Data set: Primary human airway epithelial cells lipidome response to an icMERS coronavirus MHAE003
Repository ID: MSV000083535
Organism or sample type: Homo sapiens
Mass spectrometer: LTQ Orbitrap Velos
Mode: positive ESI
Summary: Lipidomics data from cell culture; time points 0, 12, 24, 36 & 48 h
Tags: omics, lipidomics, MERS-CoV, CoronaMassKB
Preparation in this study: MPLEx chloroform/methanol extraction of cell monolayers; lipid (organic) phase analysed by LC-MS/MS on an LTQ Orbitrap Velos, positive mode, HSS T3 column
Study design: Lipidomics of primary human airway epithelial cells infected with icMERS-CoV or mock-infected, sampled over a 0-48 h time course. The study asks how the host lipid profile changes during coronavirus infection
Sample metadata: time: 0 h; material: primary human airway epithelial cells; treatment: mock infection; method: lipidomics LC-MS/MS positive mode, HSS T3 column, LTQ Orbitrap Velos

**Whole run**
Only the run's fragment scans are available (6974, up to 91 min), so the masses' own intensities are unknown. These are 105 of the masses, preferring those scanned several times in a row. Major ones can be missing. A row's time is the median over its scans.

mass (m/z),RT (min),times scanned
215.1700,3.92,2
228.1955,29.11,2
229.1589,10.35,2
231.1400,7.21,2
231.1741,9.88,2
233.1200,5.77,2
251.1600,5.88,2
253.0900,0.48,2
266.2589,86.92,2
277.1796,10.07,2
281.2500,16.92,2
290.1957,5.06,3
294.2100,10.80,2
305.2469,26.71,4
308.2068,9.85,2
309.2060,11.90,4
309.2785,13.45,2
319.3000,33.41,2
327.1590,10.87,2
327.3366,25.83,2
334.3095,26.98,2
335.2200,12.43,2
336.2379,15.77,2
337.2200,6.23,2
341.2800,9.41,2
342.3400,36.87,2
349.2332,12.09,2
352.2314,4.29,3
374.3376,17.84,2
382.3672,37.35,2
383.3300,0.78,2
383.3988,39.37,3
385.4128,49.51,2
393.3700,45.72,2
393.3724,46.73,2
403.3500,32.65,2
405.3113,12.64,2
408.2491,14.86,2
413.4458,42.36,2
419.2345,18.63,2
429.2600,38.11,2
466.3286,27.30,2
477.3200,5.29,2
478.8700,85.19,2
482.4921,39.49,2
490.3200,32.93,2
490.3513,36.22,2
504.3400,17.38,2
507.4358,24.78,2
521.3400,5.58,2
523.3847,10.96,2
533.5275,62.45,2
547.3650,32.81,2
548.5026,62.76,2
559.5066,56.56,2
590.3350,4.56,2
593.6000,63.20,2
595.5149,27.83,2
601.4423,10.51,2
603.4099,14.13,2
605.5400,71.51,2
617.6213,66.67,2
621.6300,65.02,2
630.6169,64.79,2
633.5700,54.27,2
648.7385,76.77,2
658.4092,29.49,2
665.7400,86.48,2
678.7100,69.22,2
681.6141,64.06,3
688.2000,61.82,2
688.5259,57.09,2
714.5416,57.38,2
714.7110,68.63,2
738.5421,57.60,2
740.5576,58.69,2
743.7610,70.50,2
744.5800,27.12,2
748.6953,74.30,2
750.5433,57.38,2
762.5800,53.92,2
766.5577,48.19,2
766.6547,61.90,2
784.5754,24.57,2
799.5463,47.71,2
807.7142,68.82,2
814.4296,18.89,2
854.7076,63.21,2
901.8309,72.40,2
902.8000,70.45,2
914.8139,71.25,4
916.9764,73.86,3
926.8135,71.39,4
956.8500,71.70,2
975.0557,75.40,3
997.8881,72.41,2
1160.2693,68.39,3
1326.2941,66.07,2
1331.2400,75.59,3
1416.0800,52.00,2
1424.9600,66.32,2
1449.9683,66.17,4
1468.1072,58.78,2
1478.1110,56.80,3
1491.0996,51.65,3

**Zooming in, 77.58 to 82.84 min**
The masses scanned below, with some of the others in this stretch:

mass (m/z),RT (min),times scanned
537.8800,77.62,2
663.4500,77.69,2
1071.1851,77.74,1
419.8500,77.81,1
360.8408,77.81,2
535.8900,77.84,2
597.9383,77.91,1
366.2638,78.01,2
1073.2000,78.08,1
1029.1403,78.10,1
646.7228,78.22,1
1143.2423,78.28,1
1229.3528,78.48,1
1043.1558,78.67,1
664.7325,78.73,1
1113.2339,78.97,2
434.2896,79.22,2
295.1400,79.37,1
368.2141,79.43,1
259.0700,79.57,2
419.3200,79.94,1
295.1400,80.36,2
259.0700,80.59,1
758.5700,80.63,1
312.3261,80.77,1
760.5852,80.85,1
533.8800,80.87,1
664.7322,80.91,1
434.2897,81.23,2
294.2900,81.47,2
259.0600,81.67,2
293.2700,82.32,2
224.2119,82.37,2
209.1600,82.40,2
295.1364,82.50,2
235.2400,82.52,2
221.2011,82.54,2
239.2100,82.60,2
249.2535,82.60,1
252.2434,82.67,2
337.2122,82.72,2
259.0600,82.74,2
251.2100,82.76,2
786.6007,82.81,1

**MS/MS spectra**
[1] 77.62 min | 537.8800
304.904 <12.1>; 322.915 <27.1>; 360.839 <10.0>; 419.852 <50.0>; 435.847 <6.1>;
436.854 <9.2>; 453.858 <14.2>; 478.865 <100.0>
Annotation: Likely inorganic or metal-containing ion.

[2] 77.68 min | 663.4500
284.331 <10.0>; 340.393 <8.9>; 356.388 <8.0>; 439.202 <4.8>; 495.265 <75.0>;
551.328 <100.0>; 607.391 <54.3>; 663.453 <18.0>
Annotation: [M+H]+ of C42H63O4P, probably Tris(2,4-di-tert-butylphenyl)phosphate, CC(C)(C)c1ccc(OP(=O)(Oc2ccc(C(C)(C)C)cc2C(C)(C)C)Oc2ccc(C(C)(C)C)cc2C(C)(C)C)c(C(C)(C)C)c1. Likely class: Organic phosphoric acids and derivatives.
Assigned peaks:
m/z 663.453 C42H64O4P+ precursor
m/z 607.391 C38H56O4P+
m/z 551.328 C34H48O4P+
m/z 495.265 C30H40O4P+
m/z 439.202 C26H32O4P+
Possible structures for C42H63O4P [M+H]+ (probability):
Tris(2,4-di-tert-butylphenyl)phosphate, CC(C)(C)c1ccc(OP(=O)(Oc2ccc(C(C)(C)C)cc2C(C)(C)C)Oc2ccc(C(C)(C)C)cc2C(C)(C)C)c(C(C)(C)C)c1, p=0.78
tris(3,5-ditert-butylphenyl) phosphate, CC(C)(C)c1cc(OP(=O)(Oc2cc(C(C)(C)C)cc(C(C)(C)C)c2)Oc2cc(C(C)(C)C)cc(C(C)(C)C)c2)cc(C(C)(C)C)c1, p=0.04
something else, p=0.18

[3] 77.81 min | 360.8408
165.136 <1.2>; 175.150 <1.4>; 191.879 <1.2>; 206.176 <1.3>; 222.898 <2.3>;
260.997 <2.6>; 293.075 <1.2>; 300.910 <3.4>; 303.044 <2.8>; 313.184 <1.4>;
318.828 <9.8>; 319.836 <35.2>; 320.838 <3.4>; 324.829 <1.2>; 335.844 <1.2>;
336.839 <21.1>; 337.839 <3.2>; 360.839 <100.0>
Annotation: Likely inorganic or metal-containing ion.

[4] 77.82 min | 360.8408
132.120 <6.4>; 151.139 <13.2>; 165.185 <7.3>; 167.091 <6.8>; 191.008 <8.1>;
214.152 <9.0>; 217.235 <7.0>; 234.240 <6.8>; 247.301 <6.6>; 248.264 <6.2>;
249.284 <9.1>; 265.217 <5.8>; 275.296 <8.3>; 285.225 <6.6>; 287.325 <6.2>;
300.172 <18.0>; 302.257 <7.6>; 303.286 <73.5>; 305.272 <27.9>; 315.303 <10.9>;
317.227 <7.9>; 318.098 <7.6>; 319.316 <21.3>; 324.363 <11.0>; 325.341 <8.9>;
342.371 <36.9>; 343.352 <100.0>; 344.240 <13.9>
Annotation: Likely inorganic or metal-containing ion. A better scan would help confirm this.

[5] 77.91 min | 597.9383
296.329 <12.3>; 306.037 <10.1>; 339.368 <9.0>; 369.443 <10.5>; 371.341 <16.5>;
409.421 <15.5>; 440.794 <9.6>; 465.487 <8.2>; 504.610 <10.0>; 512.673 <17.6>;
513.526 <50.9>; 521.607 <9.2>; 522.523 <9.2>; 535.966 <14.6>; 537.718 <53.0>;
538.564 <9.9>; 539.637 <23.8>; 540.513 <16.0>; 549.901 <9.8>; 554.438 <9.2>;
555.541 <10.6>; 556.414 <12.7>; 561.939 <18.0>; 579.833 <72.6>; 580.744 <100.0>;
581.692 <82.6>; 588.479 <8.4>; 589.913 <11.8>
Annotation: Likely inorganic or metal-containing ion.

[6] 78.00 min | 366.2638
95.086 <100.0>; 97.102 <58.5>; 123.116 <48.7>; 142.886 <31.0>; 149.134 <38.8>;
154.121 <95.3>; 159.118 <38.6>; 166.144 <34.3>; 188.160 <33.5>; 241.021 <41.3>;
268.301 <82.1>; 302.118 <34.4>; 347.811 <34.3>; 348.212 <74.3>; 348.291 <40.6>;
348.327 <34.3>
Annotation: Best ion formula, uncertain: C21H36NO4+.

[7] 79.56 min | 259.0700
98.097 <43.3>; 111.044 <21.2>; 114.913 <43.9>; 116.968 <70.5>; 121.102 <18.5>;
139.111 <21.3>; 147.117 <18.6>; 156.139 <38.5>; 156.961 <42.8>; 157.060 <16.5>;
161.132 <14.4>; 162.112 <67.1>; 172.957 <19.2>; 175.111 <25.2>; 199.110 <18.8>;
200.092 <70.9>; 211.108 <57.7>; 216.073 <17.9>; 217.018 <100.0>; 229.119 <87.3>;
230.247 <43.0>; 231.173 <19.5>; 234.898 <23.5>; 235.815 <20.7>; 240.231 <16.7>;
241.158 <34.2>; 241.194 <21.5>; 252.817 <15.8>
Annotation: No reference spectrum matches. No confident formula. Fragments with one fitting formula: 157.060 C6H9N2O3+.

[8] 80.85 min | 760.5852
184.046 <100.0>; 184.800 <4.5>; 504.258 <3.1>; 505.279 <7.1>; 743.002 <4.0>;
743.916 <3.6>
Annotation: Best ion formula, uncertain: C42H83NO8P+.

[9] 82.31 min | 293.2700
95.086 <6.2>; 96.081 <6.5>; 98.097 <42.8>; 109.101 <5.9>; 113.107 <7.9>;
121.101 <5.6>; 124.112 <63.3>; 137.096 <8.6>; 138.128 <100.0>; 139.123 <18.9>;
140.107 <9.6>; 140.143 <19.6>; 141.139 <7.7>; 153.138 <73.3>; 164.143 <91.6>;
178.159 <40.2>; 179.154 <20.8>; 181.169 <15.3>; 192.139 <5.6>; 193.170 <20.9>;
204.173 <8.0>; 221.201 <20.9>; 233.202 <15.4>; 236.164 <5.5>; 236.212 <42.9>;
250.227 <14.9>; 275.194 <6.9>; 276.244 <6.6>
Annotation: C17H33N4+; most likely C17H32N4 as [M+H]+. No structure assigned.
Assigned peaks:
m/z 276.244 C17H30N3+
m/z 250.227 C15H28N3+
m/z 236.212 C14H26N3+
m/z 233.202 C15H25N2+
m/z 221.201 C14H25N2+
m/z 193.170 C12H21N2+
m/z 181.169 C11H21N2+
m/z 179.154 C11H19N2+
m/z 178.159 C12H20N+
m/z 164.143 C11H18N+
m/z 153.138 C9H17N2+
m/z 141.139 C8H17N2+
m/z 140.143 C9H18N+
m/z 139.123 C8H15N2+
m/z 138.128 C9H16N+
m/z 124.112 C8H14N+
m/z 121.101 C9H13+
m/z 113.107 C6H13N2+
m/z 109.101 C8H13+
m/z 98.097 C6H12N+
m/z 96.081 C6H10N+
m/z 95.086 C7H11+

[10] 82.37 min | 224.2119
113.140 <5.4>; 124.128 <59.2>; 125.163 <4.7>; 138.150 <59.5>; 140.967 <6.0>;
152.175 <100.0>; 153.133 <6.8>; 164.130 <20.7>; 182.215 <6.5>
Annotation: Ion formula C13H26N3+; adduct and structure open. A better scan would help confirm this. Much of the strong signal is not assigned to this ion.

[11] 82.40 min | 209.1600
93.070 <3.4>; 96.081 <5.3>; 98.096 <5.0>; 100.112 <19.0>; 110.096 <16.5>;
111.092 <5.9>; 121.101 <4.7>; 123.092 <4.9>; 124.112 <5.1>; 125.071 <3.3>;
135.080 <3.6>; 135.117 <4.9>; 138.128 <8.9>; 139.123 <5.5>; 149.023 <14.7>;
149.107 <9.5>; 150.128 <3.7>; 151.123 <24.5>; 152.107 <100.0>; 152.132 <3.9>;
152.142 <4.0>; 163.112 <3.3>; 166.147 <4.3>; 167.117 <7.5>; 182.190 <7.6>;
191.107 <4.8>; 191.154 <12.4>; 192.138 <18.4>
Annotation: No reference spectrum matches. No confident formula.

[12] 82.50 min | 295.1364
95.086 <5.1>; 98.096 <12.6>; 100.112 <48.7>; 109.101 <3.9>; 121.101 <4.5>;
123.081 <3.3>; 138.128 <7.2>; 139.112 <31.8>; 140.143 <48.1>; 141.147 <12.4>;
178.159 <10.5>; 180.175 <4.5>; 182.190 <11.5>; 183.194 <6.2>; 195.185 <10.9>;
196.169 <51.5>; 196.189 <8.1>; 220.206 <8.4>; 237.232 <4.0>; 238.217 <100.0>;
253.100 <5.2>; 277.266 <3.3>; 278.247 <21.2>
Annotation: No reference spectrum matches. No confident formula. Fragments with one fitting formula: 100.112 C6H14N+, 98.096 C6H12N+, 95.086 C7H11+.

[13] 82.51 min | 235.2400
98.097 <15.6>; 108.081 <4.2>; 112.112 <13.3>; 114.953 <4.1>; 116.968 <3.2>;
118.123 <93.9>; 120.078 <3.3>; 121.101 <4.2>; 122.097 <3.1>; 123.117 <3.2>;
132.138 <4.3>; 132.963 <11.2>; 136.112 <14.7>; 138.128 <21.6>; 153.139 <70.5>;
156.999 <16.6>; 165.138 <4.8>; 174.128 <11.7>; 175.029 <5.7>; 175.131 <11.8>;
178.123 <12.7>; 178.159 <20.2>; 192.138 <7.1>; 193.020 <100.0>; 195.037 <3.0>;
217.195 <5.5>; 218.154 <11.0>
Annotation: The ion at 118.123 would be the monomer if this is a proton-bound dimer. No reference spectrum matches. No confident formula. Fragments with one fitting formula: 118.123 C6H16NO+.

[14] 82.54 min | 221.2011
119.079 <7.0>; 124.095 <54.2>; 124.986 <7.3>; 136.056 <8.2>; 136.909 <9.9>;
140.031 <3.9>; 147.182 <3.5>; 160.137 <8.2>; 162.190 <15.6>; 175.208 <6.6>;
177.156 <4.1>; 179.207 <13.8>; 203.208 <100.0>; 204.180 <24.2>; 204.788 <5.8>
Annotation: Best ion formula, uncertain: C14H25N2+. Another ion of the same compound would help confirm this. Much of the strong signal is not assigned to this ion.

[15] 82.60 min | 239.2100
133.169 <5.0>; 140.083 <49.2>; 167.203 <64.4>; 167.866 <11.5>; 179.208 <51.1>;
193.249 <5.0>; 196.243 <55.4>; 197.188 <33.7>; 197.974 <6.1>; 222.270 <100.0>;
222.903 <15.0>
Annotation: Ion formula C14H27N2O+; adduct and structure open. A better scan would help confirm this. Much of the strong signal is not assigned to this ion.

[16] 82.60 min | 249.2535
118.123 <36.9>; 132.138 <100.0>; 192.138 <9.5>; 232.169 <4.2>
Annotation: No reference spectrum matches. No confident formula. Fragments with one fitting formula: 132.138 C7H18NO+, 118.123 C6H16NO+.

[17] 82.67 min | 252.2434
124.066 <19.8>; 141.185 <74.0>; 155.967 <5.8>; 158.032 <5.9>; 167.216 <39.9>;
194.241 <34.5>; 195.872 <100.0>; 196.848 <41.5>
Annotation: Ion formula C15H30N3+; adduct and structure open. A better scan would help confirm this. Much of the strong signal is not assigned to this ion.

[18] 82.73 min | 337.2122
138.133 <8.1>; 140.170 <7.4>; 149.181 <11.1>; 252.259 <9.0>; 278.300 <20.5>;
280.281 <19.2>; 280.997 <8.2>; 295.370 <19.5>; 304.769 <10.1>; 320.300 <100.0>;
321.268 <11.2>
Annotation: Best ion formula, uncertain: C18H29N2O4+.

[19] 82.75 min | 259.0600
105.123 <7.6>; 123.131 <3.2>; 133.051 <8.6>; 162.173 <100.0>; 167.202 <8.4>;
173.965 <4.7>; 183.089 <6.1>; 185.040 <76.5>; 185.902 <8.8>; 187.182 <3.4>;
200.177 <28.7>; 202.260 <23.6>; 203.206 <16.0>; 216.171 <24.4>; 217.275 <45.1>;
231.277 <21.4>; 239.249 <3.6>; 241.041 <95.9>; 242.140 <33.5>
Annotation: Best ion formula, uncertain: C14H11O5+. A better scan would help confirm this. Much of the strong signal is not assigned to this ion.

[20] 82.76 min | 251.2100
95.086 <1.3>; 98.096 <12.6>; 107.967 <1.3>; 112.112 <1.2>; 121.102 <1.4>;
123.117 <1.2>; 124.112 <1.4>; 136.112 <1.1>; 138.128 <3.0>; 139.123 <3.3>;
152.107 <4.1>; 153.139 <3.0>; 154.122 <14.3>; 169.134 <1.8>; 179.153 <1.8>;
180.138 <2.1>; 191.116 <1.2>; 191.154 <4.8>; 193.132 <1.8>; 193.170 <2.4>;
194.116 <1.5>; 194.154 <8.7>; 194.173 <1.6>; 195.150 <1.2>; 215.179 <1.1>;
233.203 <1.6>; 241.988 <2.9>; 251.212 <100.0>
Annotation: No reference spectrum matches. Tentative formulas, best first: C15H27N2O+ 0.87. If right, neutral C15H26N2O, [M+H]+. Under C15H27N2O+: assigned product ions: 233.203 C15H25N2+, 195.150 C11H19N2O+, 194.154 C12H20NO+, 193.170 C12H21N2+, 191.154 C12H19N2+, 180.138 C11H18NO+, 169.134 C9H17N2O+, 154.122 C9H16NO+, 153.139 C9H17N2+, 152.107 C9H14NO+, 139.123 C8H15N2+, 138.128 C9H16N+, 136.112 C9H14N+, 124.112 C8H14N+, 123.117 C9H15+, 121.102 C9H13+, 112.112 C7H14N+, 98.096 C6H12N+, 95.086 C7H11+.

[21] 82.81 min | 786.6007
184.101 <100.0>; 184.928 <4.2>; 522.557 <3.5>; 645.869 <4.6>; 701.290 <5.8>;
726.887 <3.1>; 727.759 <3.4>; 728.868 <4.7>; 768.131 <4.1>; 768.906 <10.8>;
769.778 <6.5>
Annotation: Best ion formula, uncertain: C44H85NO8P+. A better scan would help confirm this.

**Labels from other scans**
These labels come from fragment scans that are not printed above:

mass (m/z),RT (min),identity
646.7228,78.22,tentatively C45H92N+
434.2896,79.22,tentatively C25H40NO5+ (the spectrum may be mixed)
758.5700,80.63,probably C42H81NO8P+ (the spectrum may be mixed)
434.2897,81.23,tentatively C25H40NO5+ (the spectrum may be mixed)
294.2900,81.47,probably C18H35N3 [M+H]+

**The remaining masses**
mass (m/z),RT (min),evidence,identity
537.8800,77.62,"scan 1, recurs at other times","probably an inorganic or metal-containing ion (perhaps background, or a peak's tail)"
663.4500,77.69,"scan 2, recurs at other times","likely Tris(2,4-di-tert-butylphenyl)phosphate, C42H63O4P [M+H]+, usually a lab contaminant (perhaps background, or a peak's tail)"
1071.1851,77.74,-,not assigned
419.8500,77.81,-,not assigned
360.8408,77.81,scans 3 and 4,probably an inorganic or metal-containing ion
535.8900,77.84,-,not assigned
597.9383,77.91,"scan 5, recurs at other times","probably an inorganic or metal-containing ion (perhaps background, or a peak's tail)"
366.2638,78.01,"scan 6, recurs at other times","tentatively C21H36NO4+ (perhaps background, or a peak's tail)"
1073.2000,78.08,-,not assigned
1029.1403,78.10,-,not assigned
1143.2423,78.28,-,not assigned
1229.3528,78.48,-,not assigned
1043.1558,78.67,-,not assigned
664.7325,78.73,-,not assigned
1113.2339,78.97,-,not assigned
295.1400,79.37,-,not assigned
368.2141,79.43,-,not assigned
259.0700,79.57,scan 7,not assigned
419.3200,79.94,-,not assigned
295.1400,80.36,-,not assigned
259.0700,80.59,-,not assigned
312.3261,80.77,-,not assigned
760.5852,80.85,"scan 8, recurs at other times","tentatively C42H83NO8P+ (perhaps background, or a peak's tail)"
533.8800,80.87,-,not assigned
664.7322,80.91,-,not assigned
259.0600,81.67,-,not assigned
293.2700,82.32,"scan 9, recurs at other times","probably C17H32N4 [M+H]+ (perhaps background, or a peak's tail)"
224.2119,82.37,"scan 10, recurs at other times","probably C13H26N3+ (the spectrum may be mixed) (perhaps background, or a peak's tail)"
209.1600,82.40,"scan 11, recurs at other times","not assigned (perhaps background, or a peak's tail)"
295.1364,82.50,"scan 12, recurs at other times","not assigned (perhaps background, or a peak's tail)"
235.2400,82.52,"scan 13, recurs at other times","not assigned (perhaps background, or a peak's tail)"
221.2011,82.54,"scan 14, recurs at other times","tentatively C14H25N2+ (the spectrum may be mixed) (perhaps background, or a peak's tail)"
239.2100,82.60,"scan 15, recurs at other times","probably C14H27N2O+ (the spectrum may be mixed) (perhaps background, or a peak's tail)"
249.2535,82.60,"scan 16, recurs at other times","not assigned (perhaps background, or a peak's tail)"
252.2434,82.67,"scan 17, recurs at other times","probably C15H30N3+ (the spectrum may be mixed) (perhaps background, or a peak's tail)"
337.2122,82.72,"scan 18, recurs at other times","tentatively C18H29N2O4+ (perhaps background, or a peak's tail)"
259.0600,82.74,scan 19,tentatively C14H11O5+ (the spectrum may be mixed)
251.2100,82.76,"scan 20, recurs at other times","not assigned (perhaps background, or a peak's tail)"
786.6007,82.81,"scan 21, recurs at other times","tentatively C44H85NO8P+ (perhaps background, or a peak's tail)"